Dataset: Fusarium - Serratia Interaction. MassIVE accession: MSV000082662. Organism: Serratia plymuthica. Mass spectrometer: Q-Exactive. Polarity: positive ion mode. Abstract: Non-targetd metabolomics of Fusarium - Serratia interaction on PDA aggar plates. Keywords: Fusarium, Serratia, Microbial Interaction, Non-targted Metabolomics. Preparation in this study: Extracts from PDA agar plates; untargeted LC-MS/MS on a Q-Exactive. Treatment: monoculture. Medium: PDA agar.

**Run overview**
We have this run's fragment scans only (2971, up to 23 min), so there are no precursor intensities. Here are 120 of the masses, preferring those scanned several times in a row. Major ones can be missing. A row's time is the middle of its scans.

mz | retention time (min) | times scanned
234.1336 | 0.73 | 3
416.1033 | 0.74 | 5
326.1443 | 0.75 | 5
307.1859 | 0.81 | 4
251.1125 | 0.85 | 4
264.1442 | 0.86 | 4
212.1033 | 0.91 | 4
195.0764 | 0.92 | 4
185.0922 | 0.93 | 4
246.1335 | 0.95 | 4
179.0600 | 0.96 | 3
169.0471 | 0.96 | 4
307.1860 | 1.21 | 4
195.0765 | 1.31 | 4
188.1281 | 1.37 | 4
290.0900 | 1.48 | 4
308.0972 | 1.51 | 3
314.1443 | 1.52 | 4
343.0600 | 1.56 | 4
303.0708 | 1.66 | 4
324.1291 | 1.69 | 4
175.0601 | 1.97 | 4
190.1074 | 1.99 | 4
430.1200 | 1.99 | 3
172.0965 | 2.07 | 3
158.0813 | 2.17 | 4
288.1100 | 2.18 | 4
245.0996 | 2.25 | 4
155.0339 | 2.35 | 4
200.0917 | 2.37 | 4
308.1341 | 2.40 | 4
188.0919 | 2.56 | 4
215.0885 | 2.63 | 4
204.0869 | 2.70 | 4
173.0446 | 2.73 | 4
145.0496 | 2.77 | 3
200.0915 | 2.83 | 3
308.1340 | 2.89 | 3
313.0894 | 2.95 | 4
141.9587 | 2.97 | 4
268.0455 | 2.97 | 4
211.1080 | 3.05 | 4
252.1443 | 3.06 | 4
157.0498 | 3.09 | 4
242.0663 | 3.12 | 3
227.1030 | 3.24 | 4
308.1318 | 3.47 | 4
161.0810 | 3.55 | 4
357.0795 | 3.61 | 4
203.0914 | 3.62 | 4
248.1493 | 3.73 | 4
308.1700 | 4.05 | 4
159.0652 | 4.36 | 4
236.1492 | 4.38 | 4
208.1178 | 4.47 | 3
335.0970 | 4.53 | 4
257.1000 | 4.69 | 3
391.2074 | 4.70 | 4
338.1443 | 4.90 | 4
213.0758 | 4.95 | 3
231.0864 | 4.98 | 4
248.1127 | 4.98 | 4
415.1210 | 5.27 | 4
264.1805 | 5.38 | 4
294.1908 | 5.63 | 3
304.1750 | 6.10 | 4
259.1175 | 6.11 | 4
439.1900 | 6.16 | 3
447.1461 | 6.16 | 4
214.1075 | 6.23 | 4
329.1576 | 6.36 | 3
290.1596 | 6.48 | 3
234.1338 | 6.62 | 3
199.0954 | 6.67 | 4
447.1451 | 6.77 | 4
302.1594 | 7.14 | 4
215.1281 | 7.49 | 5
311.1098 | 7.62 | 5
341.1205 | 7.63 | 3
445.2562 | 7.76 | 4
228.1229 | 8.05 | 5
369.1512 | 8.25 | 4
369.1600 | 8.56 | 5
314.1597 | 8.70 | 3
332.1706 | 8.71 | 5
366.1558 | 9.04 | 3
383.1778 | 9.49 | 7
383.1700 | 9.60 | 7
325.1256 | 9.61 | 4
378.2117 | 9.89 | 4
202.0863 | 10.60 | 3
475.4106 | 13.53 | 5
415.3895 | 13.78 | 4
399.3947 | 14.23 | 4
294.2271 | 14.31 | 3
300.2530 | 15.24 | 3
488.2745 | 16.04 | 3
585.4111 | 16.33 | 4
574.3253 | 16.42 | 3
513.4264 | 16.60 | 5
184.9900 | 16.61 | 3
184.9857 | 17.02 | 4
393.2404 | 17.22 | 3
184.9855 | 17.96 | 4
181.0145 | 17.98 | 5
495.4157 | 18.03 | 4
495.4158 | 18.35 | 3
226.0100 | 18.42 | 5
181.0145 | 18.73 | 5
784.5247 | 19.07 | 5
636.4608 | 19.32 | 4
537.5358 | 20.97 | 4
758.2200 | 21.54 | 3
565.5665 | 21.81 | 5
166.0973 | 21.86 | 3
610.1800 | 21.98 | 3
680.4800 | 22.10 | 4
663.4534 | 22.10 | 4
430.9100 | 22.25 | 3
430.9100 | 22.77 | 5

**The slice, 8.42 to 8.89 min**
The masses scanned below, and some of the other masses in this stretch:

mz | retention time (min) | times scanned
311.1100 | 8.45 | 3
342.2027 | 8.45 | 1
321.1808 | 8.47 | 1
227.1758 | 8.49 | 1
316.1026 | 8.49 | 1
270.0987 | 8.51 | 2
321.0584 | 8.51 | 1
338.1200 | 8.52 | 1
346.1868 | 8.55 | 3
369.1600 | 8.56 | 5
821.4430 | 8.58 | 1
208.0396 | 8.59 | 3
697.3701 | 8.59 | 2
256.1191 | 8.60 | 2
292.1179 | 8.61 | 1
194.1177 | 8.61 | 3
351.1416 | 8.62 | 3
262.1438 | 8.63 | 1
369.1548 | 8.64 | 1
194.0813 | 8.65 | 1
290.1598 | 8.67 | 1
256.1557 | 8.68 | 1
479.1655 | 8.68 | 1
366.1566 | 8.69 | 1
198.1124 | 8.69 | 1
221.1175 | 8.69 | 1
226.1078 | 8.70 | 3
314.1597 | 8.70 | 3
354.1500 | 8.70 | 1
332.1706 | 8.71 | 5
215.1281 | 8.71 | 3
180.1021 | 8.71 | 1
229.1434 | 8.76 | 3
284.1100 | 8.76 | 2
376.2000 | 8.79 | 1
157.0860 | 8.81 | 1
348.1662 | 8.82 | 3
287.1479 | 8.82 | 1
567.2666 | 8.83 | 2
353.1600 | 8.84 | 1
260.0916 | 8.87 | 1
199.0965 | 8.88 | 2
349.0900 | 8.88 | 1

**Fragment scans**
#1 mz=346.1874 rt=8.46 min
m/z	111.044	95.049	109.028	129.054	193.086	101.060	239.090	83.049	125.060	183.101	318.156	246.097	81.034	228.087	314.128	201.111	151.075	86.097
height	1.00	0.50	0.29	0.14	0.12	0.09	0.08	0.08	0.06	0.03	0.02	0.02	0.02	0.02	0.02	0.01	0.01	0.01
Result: C16H28NO7+; most likely C16H24O7 as [M+NH4]+. No structure assigned.

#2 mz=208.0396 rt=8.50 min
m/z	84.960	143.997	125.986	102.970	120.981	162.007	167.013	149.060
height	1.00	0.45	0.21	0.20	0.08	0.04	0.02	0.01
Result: Reads as calcium adduct ion (CaC7H10N3O2+).

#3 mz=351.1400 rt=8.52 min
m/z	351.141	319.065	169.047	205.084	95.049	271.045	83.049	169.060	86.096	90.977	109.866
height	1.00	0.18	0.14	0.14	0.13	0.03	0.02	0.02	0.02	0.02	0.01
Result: Comes out with scan 1, and the two masses fit one molecule, C16H24O7, as [M+NH4]+ there and [M+Na]+ here. So this ion is probably C16H24NaO7+.

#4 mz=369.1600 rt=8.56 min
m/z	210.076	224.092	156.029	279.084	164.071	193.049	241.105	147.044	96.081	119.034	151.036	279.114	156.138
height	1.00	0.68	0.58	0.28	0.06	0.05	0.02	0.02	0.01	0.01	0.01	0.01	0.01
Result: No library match. Tentative formulas, best first: C16H25N4O4S+, score 0.08.

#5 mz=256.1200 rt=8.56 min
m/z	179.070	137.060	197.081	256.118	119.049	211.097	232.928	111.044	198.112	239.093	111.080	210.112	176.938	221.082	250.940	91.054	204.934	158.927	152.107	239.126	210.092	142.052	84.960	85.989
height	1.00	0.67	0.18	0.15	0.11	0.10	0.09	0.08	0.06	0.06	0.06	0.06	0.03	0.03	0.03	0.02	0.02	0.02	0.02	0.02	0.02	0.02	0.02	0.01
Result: Best ion formula, uncertain: C12H18NO5+.

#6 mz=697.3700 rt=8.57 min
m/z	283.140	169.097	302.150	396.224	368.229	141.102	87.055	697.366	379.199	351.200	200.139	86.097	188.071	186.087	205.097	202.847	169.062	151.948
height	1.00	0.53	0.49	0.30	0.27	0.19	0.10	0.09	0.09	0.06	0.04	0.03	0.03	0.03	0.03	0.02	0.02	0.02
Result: Peaks explained: 302.150 C16H20N3O3+, 169.097 C8H13N2O2+. C34H49N8O8+; most likely C34H48N8O8 as [M+H]+. No structure assigned. Class: Polypeptides.
Ranked candidates for C34H48N8O8 [M+H]+: CCC(C)C(NC(=O)C(CC(N)=O)NC(=O)C(C)NC(=O)C1CCCN1)C(=O)N1CCCC1C(=O)NC(Cc1c[nH]c2ccccc12)C(=O)O (in silico) 17% | other 83%

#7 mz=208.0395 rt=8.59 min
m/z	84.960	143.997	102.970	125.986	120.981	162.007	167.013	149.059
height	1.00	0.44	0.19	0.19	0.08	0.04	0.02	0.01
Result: Reads as calcium adduct ion (CaC7H10N3O2+).

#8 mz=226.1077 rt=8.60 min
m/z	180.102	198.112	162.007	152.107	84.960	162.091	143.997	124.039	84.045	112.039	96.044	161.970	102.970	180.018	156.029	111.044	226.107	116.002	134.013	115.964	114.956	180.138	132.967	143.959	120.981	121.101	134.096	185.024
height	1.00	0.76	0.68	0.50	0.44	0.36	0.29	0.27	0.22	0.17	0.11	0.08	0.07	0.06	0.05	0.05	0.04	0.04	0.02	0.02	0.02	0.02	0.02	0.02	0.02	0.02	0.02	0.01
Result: C11H16NO4+; most likely C11H15NO4 as [M+H]+. No structure assigned. Class: Carboxylic acids and derivatives.
Ranked candidates for C11H15NO4 [M+H]+: CC(C)CC(C(=O)O)N(C=O)c1ccco1 (in silico) 15% | other 85%

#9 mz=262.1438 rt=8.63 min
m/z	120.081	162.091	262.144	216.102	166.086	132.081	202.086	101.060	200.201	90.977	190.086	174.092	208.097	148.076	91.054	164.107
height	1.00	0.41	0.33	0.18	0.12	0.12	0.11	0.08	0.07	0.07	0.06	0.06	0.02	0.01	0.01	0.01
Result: Fragment formulas: 216.102 C13H14NO2+, 162.091 C10H12NO+, 120.081 C8H10N+. C15H20NO3+; most likely C15H19NO3 as [M+H]+. No structure assigned. Class: Carboxylic acids and derivatives.

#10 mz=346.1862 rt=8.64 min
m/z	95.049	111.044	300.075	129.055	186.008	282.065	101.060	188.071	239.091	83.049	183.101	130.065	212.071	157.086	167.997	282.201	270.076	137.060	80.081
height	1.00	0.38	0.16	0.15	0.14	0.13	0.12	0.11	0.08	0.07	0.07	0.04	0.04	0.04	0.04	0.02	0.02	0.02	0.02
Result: Assigned product ions: 129.055 C6H9O3+, 111.044 C6H7O2+, 101.060 C5H9O2+, 95.049 C6H7O+. C16H28NO7+; most likely C16H24O7 as [M+NH4]+. No structure assigned.

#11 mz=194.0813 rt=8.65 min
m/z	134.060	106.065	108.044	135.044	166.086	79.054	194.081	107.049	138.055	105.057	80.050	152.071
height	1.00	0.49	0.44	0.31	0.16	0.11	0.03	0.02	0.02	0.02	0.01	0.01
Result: Peaks explained: 134.060 C8H8NO+, 106.065 C7H8N+. Ion formula C10H12NO3+; adduct and structure open.

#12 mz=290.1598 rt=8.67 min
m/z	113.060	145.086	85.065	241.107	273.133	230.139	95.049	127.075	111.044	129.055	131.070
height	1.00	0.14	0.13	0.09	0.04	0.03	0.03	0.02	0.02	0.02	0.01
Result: Ion formula C13H24NO6+; adduct and structure open.

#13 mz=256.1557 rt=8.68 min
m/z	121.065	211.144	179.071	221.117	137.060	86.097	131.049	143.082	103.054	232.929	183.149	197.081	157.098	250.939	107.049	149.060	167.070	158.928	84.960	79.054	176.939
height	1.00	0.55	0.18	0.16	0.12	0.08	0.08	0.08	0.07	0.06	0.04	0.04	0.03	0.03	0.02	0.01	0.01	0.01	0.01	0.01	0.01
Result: Best ion formula, uncertain: C13H22NO4+. Another ion of the same compound would help confirm this.

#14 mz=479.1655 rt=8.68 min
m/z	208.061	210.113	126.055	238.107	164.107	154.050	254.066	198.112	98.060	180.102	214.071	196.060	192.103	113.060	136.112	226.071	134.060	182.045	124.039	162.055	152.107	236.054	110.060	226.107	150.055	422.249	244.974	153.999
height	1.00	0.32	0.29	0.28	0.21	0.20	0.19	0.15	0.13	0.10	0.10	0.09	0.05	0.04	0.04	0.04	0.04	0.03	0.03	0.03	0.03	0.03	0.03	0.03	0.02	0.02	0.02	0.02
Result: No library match. Tentative formulas, best first: C22H27N2O10+, score 0.27. Low-mass fragments fit 164.107 C10H14NO+, 154.050 C7H8NO3+, 126.055 C6H8NO2+.

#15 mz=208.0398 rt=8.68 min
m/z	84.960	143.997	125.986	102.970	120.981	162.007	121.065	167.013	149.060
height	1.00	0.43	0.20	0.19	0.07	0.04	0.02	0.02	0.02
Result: Reads as calcium adduct ion (CaC7H10N3O2+).

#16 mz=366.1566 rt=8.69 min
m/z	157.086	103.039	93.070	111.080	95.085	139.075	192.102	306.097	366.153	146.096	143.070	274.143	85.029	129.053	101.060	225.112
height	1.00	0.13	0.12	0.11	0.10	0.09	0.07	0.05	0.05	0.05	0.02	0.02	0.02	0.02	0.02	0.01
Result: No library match. Tentative formulas, best first: C18H24NO7+, score 0.11. Low-mass fragments fit 157.086 C8H13O3+, 103.039 C4H7O3+, 95.085 C7H11+, 93.070 C7H9+.

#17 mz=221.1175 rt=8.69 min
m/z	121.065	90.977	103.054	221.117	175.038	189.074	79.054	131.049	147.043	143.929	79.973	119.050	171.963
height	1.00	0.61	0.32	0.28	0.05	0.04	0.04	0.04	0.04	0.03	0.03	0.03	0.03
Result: Ion formula C13H17O3+; adduct and structure open.
Ranked candidates for C13H16O3 [M+H]+: tert-butyl (4-ethenylphenyl) carbonate, C=Cc1ccc(OC(=O)OC(C)(C)C)cc1 12% | other 88%

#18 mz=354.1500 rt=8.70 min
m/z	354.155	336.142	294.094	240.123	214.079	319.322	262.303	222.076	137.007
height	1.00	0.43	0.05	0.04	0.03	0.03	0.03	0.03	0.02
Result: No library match. Tentative formulas, best first: C12H24N3O9+, score 0.35.

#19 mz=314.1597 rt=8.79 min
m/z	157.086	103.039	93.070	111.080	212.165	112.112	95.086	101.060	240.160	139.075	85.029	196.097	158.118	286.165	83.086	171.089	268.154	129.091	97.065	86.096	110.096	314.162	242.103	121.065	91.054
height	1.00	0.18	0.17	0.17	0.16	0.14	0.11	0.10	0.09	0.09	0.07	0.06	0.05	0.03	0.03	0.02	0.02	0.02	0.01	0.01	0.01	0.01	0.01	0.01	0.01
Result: Assigned product ions: 157.086 C8H13O3+, 103.039 C4H7O3+. Ion formula C15H24NO6+; adduct and structure open.

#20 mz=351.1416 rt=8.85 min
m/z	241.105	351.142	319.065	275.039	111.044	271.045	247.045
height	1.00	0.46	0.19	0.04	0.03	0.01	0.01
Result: This mass peaks at the same time as that of scan 1, and the two masses fit one molecule, C16H24O7, as [M+NH4]+ there and [M+Na]+ here. So this ion is probably C16H24NaO7+.

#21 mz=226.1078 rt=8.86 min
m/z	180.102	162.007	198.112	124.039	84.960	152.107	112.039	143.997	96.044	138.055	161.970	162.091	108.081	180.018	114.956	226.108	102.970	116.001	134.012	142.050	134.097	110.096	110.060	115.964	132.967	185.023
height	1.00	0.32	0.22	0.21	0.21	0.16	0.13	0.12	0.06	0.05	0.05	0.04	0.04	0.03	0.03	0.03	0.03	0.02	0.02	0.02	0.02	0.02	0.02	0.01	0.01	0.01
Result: C11H16NO4+; most likely C11H15NO4 as [M+H]+. No structure assigned. Class: Carboxylic acids and derivatives.
Ranked candidates for C11H15NO4 [M+H]+: CC(C)CC(C(=O)O)N(C=O)c1ccco1 (in silico) 15% | other 85%

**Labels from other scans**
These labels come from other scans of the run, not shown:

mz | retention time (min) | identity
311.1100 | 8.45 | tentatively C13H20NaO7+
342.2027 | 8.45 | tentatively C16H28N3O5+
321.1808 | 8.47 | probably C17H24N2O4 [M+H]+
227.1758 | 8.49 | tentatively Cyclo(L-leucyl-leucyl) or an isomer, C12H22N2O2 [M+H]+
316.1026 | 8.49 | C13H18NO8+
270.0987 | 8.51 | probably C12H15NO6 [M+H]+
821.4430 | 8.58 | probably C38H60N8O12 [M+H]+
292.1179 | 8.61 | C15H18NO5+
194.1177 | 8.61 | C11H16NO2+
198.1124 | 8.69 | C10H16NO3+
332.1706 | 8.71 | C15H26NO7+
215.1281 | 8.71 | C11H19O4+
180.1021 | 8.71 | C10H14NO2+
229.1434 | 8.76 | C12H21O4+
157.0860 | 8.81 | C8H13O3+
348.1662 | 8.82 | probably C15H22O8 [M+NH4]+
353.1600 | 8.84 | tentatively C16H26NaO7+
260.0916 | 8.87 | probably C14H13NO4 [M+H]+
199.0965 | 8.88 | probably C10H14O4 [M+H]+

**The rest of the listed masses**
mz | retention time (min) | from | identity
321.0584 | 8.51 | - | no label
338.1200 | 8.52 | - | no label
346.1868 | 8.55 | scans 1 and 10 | probably C16H24O7 [M+NH4]+
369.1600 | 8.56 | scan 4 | no label
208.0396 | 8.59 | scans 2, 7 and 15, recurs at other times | probably a calcium adduct ion (perhaps background, or a peak's tail)
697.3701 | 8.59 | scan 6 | probably C34H48N8O8 [M+H]+
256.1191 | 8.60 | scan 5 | tentatively C12H18NO5+
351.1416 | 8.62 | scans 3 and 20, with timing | probably [M+Na]+ of the molecule that gives 346.1868 (C16H24O7)
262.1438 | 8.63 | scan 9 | probably C15H19NO3 [M+H]+
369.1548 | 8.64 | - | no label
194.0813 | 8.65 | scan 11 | C10H12NO3+
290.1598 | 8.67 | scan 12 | C13H24NO6+
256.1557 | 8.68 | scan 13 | tentatively C13H22NO4+
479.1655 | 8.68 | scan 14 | no label
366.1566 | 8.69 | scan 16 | no label
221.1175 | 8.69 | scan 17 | C13H17O3+
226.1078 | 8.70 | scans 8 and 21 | probably C11H15NO4 [M+H]+
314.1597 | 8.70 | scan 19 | C15H24NO6+
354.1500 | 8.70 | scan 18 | no label
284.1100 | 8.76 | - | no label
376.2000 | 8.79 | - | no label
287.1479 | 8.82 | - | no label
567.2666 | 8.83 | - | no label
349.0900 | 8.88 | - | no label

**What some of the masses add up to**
- At 8.55 min, 2 masses probably come from one molecule, C16H24O7: 346.1868 [M+NH4]+ and 351.1416 [M+Na]+.